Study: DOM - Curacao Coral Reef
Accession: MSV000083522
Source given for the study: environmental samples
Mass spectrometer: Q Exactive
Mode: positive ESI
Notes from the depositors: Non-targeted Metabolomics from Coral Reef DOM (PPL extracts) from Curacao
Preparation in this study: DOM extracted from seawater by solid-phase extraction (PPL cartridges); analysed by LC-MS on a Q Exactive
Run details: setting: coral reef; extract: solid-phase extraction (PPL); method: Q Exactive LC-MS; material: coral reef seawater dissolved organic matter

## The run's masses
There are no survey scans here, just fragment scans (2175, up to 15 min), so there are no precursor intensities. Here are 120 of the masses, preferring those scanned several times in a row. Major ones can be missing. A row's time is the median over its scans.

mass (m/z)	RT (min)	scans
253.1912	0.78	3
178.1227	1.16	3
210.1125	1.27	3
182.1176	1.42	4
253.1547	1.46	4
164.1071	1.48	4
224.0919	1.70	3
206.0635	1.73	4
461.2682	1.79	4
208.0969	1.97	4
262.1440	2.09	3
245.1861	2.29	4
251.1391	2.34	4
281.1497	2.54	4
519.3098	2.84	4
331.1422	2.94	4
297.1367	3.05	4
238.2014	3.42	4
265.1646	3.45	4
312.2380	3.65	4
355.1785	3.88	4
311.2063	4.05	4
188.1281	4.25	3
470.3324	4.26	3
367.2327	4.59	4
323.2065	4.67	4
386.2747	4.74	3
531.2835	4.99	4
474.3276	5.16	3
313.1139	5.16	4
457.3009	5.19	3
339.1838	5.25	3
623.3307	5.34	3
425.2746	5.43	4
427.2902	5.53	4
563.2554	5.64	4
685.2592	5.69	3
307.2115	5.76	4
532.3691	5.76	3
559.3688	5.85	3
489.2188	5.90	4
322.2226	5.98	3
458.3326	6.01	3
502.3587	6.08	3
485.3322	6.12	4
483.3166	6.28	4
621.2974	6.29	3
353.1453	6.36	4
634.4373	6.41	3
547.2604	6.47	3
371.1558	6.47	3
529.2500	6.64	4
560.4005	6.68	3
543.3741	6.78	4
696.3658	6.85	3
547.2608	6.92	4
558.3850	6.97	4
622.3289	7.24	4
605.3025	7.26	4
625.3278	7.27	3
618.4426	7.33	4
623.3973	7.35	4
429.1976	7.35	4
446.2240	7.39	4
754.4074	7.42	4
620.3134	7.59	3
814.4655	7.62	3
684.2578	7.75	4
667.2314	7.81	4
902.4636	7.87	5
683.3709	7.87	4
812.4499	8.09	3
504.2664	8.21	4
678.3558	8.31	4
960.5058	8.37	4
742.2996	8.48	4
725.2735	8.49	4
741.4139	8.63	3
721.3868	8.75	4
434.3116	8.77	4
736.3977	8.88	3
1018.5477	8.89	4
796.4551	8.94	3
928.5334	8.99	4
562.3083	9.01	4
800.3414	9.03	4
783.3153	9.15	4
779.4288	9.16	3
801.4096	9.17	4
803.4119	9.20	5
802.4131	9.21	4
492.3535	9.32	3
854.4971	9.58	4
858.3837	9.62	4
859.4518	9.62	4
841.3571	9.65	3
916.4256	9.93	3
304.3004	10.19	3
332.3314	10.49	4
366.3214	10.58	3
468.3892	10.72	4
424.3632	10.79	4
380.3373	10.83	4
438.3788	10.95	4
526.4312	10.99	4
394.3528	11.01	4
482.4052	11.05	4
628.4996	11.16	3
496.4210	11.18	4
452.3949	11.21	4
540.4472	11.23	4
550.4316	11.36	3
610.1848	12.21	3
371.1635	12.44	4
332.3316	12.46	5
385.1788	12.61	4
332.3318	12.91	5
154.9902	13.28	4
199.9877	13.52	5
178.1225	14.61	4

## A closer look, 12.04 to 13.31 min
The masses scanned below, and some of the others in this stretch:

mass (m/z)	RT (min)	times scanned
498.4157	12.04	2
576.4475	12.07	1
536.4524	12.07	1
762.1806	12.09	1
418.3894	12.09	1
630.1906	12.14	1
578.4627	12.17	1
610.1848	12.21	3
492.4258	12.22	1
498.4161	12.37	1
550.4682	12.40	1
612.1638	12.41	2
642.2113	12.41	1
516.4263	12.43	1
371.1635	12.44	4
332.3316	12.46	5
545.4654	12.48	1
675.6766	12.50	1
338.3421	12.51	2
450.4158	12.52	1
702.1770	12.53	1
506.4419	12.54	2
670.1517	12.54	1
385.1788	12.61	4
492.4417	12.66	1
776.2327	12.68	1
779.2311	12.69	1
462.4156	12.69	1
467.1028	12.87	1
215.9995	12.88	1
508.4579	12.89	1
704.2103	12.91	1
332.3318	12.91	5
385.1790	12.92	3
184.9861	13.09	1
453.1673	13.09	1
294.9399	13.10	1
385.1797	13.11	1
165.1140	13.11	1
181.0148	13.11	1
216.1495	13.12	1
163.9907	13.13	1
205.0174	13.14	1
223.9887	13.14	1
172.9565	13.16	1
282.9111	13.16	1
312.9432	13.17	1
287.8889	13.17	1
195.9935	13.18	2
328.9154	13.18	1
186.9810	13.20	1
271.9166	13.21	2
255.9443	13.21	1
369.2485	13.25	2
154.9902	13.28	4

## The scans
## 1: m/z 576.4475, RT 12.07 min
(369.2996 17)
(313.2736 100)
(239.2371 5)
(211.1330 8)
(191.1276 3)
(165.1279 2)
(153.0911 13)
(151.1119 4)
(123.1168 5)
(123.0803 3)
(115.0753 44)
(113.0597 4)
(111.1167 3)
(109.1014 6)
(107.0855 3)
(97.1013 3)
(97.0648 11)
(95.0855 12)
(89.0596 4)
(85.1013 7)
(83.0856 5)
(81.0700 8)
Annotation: Ion formula probably C31H62NO8+.
Peaks:
  81.0700 = C6H9+
  83.0856 = C6H11+
  85.1013 = C6H13+
  95.0855 = C7H11+
  97.0648 = C6H9O+
  109.1014 = C8H13+
  113.0597 = C6H9O2+
  115.0753 = C6H11O2+
  123.1168 = C9H15+
  153.0911 = C9H13O2+
  211.1330 = C12H19O3+
  239.2371 = C16H31O+
  313.2736 = C19H37O3+
  369.2996 = C22H41O4+

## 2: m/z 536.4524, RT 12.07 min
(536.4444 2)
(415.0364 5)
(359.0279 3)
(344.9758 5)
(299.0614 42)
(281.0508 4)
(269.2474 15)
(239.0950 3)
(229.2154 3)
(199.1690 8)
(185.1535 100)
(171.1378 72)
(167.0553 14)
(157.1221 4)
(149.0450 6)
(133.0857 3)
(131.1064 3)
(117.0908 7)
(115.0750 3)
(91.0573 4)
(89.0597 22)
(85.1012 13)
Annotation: Reads as siloxane background ion.

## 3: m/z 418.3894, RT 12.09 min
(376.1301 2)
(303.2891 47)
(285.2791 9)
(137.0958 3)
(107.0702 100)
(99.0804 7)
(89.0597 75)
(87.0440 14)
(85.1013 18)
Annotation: Composition C24H52NO4+; not identified further.
Peaks:
  85.1013 = C6H13+
  87.0440 = C4H7O2+
  99.0804 = C6H11O+
  107.0702 = C4H11O3+
  285.2791 = C18H37O2+
  303.2891 = C18H39O3+

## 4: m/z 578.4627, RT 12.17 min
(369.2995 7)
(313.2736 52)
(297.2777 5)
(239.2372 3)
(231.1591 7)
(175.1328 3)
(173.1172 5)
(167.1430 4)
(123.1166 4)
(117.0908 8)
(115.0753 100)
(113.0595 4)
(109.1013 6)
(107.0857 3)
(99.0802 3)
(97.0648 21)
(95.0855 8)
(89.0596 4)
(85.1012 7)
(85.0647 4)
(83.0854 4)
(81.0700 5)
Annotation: Tentative formulas, best first: C31H64NO8+ 0.79. The first would be C31H60O8 as [M+NH4]+. Assuming C31H64NO8+: assigned product ions: 313.2736 C19H37O3+, 297.2777 C19H37O2+, 231.1591 C12H23O4+, 173.1172 C9H17O3+, 117.0908 C6H13O2+, 115.0753 C6H11O2+, 113.0595 C6H9O2+, 109.1013 C8H13+, 97.0648 C6H9O+, 95.0855 C7H11+, 85.1012 C6H13+, 83.0854 C6H11+, 81.0700 C6H9+.

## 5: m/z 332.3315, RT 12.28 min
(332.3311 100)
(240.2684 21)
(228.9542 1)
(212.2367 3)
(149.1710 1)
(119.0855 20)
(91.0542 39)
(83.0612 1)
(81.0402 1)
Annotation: Composition C23H42N+; not identified further.
Peaks:
  91.0542 = C7H7+
  119.0855 = C9H11+
  212.2367 = C14H30N+
  240.2684 = C16H34N+ (loss of C7H8)
  332.3311 = C23H42N+ precursor

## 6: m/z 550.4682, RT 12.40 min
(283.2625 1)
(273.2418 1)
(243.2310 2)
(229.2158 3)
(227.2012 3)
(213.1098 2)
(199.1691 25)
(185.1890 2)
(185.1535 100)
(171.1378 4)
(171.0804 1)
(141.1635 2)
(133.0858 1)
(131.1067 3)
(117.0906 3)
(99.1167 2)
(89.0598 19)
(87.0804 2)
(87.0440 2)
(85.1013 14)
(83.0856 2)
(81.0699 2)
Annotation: Ion C30H64NO7+, likely [M+NH4]+ of C30H60O7; structure open. Likely class: Fatty Acyls.
Peaks:
  85.1013 = C6H13+
  185.1535 = C11H21O2+
  199.1691 = C12H23O2+
Candidates for C30H60O7 [M+NH4]+, with the chance of each:
  CCCCCCCCCCOCCOCCOCCOCCOCCOC(=O)CCCCCCCCC: 13%
  CCCCCCCCCCCOCCOCCOCCOCCOCCOC(=O)CCCCCCCC (in silico): 9%
  none of these: 78%

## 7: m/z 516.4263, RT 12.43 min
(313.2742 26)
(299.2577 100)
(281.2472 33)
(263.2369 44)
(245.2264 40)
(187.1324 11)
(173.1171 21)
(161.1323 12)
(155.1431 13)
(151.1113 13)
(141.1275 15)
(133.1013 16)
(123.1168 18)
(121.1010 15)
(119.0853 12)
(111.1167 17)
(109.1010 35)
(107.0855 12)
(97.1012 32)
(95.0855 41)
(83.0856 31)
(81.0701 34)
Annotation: Ion C29H58NO6+, likely [M+NH4]+ of C29H54O6; structure open.
Peaks:
  81.0701 = C6H9+
  83.0856 = C6H11+
  95.0855 = C7H11+
  97.1012 = C7H13+
  107.0855 = C8H11+
  109.1010 = C8H13+
  111.1167 = C8H15+
  119.0853 = C9H11+
  121.1010 = C9H13+
  123.1168 = C9H15+
  133.1013 = C10H13+
  141.1275 = C9H17O+
  151.1113 = C10H15O+
  155.1431 = C10H19O+
  161.1323 = C12H17+
  173.1171 = C9H17O3+
  187.1324 = C10H19O3+
  245.2264 = C18H29+
  263.2369 = C18H31O+
  281.2472 = C18H33O2+
  299.2577 = C18H35O3+
  313.2742 = C19H37O3+

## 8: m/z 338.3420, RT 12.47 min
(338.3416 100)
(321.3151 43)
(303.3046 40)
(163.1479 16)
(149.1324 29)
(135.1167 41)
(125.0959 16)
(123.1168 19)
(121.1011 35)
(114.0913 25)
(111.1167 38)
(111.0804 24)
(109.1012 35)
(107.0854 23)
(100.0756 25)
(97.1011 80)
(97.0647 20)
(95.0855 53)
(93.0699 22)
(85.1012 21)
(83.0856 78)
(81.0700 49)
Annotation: Composition C22H44NO+; not identified further. Likely class: Fatty Acyls. Possibly formed in the source.
Peaks:
  81.0700 = C6H9+
  83.0856 = C6H11+
  85.1012 = C6H13+
  93.0699 = C7H9+
  95.0855 = C7H11+
  97.0647 = C6H9O+
  97.1011 = C7H13+
  100.0756 = C5H10NO+
  107.0854 = C8H11+
  109.1012 = C8H13+
  111.0804 = C7H11O+
  111.1167 = C8H15+
  114.0913 = C6H12NO+
  121.1011 = C9H13+
  123.1168 = C9H15+
  125.0959 = C8H13O+
  135.1167 = C10H15+
  149.1324 = C11H17+
  163.1479 = C12H19+
  303.3046 = C22H39+ (loss of H2O + NH3)
  321.3151 = C22H41O+ (loss of NH3)
  338.3416 = C22H44NO+ precursor

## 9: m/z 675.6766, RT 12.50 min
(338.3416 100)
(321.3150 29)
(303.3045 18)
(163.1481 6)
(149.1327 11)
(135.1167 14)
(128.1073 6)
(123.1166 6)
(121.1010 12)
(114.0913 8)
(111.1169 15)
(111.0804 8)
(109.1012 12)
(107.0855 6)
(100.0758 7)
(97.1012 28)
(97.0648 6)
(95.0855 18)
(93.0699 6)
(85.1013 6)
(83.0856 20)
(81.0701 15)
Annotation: Composition C44H87N2O2+; not identified further. Likely class: Fatty Acyls.
Peaks:
  81.0701 = C6H9+
  83.0856 = C6H11+
  85.1013 = C6H13+
  93.0699 = C7H9+
  95.0855 = C7H11+
  97.0648 = C6H9O+
  97.1012 = C7H13+
  100.0758 = C5H10NO+
  107.0855 = C8H11+
  109.1012 = C8H13+
  111.0804 = C7H11O+
  111.1169 = C8H15+
  114.0913 = C6H12NO+
  121.1010 = C9H13+
  123.1166 = C9H15+
  128.1073 = C7H14NO+
  135.1167 = C10H15+
  149.1327 = C11H17+
  163.1481 = C12H19+
  303.3045 = C22H39+
  321.3150 = C22H41O+
  338.3416 = C22H44NO+

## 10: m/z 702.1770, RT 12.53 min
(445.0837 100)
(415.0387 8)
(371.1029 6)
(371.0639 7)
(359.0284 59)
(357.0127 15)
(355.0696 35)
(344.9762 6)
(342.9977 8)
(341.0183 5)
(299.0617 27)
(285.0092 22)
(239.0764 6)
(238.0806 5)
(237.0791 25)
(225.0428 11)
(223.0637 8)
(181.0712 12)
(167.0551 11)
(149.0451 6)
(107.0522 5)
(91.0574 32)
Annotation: Reads as siloxane background ion.

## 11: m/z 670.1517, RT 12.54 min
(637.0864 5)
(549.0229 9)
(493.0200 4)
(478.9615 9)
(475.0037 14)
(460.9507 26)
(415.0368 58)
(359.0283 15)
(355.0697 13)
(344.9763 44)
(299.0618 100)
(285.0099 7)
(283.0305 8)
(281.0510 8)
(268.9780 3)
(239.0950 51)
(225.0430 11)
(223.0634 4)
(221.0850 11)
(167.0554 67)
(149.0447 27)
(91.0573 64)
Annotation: Reads as siloxane background ion.

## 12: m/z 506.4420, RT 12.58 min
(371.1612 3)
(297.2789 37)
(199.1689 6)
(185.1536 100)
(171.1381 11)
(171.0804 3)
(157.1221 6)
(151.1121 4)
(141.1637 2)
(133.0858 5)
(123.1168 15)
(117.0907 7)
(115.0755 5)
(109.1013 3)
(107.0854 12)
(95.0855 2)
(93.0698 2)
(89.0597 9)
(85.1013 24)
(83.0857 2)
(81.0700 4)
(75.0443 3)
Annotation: Ion C28H60NO6+, likely [M+NH4]+ of C28H56O6; structure open. This scan alone may not settle the call.
Peaks:
  81.0700 = C6H9+
  85.1013 = C6H13+
  107.0854 = C8H11+
  115.0755 = C6H11O2+
  117.0907 = C6H13O2+
  123.1168 = C9H15+
  157.1221 = C9H17O2+
  171.1381 = C10H19O2+
  185.1536 = C11H21O2+
  199.1689 = C12H23O2+
Candidates for C28H56O6 [M+NH4]+, with the chance of each:
  CCCCCCCCCCCOCCOCCOCCOCCOC(=O)CCCCCCCC (in silico): 13%
  none of these: 87%

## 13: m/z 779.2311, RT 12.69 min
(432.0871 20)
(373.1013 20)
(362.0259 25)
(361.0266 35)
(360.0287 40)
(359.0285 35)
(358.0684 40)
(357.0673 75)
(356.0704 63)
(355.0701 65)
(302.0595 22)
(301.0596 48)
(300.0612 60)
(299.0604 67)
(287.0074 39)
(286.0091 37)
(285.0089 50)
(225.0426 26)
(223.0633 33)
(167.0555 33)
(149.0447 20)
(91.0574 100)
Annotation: Fragments with one fitting formula: 149.0447 C5H9O5+.

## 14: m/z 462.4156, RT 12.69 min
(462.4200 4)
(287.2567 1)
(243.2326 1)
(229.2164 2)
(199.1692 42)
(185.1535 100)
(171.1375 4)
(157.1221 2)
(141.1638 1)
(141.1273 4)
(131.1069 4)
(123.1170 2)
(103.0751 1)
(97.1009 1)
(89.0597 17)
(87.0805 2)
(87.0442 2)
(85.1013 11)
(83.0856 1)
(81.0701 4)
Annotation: Ion C26H56NO5+, likely [M+NH4]+ of C26H52O5; structure open. Likely class: Fatty Acyls.
Peaks:
  85.1013 = C6H13+
  141.1273 = C9H17O+
  171.1375 = C10H19O2+
  185.1535 = C11H21O2+
  199.1692 = C12H23O2+
  462.4200 = C26H56NO5+ precursor
Candidates for C26H52O5 [M+NH4]+, with the chance of each:
  CCCCCCCCCCCOCCOCCOCCOC(=O)CCCCCCCC (in silico): 20%
  none of these: 80%

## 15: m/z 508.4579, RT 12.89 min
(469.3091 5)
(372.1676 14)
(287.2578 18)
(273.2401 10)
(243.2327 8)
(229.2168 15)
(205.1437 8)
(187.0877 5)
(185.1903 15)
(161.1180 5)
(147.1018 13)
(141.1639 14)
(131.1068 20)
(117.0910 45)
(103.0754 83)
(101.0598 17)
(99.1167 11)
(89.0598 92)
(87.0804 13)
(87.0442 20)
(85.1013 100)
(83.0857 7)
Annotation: Ion formula probably C28H62NO6+. This scan alone may not settle the call.
Peaks:
  83.0857 = C6H11+
  85.1013 = C6H13+
  87.0442 = C4H7O2+
  87.0804 = C5H11O+
  99.1167 = C7H15+
  101.0598 = C5H9O2+
  103.0754 = C5H11O2+
  117.0910 = C6H13O2+
  131.1068 = C7H15O2+
  141.1639 = C10H21+
  147.1018 = C7H15O3+
  161.1180 = C8H17O3+
  185.1903 = C12H25O+
  205.1437 = C10H21O4+
  229.2168 = C14H29O2+
  243.2327 = C15H31O2+

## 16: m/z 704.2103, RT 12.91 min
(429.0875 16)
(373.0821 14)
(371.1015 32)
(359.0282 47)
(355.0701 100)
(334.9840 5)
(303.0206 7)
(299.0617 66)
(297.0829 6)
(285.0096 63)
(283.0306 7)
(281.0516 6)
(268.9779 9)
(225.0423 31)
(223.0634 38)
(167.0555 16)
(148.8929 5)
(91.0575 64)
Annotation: Reads as siloxane background ion.

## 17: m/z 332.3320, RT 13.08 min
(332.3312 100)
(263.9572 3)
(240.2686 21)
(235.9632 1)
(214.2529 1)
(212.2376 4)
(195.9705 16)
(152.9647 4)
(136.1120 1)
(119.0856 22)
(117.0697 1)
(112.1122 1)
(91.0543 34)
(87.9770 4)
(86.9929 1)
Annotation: [M]+ of C23H42N; a weak lead is Benzyl-dimethyl-tetradecylammonium, CCCCCCCCCCCCCC[N+](C)(C)Cc1ccccc1 or something close to it. Likely class: Benzene and substituted derivatives.
Peaks:
  91.0543 = C7H7+
  119.0856 = C9H11+
  212.2376 = C14H30N+
  240.2686 = C16H34N+ (loss of C7H8)
  332.3312 = C23H42N+ precursor

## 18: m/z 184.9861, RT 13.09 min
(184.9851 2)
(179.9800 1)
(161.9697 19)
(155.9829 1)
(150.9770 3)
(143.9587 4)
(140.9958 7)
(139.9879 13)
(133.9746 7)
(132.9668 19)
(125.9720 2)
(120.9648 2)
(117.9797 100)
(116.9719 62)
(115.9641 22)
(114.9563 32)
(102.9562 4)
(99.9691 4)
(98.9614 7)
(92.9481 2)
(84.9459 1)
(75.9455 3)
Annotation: Reads as inorganic or metal-containing ion.

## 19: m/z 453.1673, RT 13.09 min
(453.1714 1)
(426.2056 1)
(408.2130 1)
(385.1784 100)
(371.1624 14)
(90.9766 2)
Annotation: Tentative formulas, best first: C22H30O8P+ 0.55; C27H26NaO5+ 0.10. The first would be C22H29O8P as [M+H]+.

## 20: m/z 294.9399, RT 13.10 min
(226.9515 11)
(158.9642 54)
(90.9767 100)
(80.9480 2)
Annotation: Reads as salt cluster ion.

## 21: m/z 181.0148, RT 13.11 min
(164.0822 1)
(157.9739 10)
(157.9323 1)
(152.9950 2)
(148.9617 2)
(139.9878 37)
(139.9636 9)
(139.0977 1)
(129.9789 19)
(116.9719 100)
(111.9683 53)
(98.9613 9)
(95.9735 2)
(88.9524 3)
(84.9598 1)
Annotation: Reads as inorganic or metal-containing ion.

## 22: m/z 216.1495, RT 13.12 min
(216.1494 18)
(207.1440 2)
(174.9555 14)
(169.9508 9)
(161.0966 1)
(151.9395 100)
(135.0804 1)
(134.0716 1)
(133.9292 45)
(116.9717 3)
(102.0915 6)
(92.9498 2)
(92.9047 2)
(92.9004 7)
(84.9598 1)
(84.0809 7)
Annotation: Fragments with one fitting formula: 84.0809 C5H10N+.

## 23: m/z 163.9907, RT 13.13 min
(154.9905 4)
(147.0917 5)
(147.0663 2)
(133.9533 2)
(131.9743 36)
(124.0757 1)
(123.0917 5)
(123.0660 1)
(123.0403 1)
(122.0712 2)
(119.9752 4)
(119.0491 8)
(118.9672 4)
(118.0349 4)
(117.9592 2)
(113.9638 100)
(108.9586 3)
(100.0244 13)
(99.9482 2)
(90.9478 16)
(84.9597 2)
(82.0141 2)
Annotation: Reads as inorganic or metal-containing ion.

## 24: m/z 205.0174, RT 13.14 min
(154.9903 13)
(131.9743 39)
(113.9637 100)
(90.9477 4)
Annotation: Reads as inorganic or metal-containing ion.

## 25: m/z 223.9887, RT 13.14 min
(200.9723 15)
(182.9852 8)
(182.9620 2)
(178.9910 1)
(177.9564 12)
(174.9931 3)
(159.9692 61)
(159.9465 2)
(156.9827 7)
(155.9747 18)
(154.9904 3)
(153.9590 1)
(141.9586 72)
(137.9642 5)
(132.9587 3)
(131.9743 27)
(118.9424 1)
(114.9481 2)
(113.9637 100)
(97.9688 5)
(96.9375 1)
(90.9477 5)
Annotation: Reads as inorganic or metal-containing ion.

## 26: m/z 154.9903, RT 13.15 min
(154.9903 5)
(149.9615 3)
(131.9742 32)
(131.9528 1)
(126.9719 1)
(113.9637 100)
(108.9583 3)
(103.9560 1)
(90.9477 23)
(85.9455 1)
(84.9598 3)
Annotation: Reads as inorganic or metal-containing ion.

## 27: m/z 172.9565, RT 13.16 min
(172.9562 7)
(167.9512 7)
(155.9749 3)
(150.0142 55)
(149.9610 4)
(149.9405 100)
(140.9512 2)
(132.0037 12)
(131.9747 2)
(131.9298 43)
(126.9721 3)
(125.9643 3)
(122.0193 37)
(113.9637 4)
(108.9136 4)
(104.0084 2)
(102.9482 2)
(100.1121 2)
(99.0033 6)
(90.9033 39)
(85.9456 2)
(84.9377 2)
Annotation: Likely iron adduct ion: FeC4H6N2Cl+.

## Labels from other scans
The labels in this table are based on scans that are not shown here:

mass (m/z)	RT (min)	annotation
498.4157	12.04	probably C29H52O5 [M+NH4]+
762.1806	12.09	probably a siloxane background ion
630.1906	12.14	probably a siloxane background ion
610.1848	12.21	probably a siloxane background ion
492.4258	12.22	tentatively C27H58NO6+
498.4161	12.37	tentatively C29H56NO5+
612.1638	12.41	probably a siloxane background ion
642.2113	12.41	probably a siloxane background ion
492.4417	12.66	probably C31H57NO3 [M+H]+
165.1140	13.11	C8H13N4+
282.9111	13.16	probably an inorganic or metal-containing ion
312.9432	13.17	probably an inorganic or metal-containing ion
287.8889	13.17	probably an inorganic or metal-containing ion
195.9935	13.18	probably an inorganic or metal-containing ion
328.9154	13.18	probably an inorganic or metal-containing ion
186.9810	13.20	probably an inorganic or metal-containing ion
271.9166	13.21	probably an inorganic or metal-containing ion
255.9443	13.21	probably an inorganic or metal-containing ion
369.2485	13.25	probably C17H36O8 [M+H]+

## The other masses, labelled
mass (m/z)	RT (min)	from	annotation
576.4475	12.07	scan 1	tentatively C31H62NO8+
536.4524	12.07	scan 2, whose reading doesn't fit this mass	unassigned
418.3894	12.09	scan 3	C24H52NO4+
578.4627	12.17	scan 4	unassigned
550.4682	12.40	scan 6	probably C30H60O7 [M+NH4]+
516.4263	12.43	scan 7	probably C29H54O6 [M+NH4]+
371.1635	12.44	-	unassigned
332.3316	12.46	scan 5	C23H42N+
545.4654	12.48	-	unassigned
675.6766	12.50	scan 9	C44H87N2O2+
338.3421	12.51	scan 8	C22H44NO+
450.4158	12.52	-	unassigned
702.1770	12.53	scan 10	probably a siloxane background ion
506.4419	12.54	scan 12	probably C28H56O6 [M+NH4]+
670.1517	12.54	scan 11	probably a siloxane background ion
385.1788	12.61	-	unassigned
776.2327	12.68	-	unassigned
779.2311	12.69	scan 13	unassigned
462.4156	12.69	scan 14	probably C26H52O5 [M+NH4]+
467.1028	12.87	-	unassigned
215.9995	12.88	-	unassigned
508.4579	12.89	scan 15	tentatively C28H62NO6+
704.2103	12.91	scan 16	probably a siloxane background ion
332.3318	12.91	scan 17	tentatively Benzyl-dimethyl-tetradecylammonium or an isomer, C23H42N [M]+, usually a lab contaminant
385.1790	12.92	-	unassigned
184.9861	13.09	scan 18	probably an inorganic or metal-containing ion
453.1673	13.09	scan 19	unassigned
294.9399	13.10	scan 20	probably a salt cluster ion
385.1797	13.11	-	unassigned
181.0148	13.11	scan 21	probably an inorganic or metal-containing ion
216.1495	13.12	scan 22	unassigned
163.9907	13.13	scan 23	probably an inorganic or metal-containing ion
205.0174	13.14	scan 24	probably an inorganic or metal-containing ion
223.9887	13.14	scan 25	probably an inorganic or metal-containing ion
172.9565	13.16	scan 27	probably an iron adduct ion
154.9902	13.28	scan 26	probably an inorganic or metal-containing ion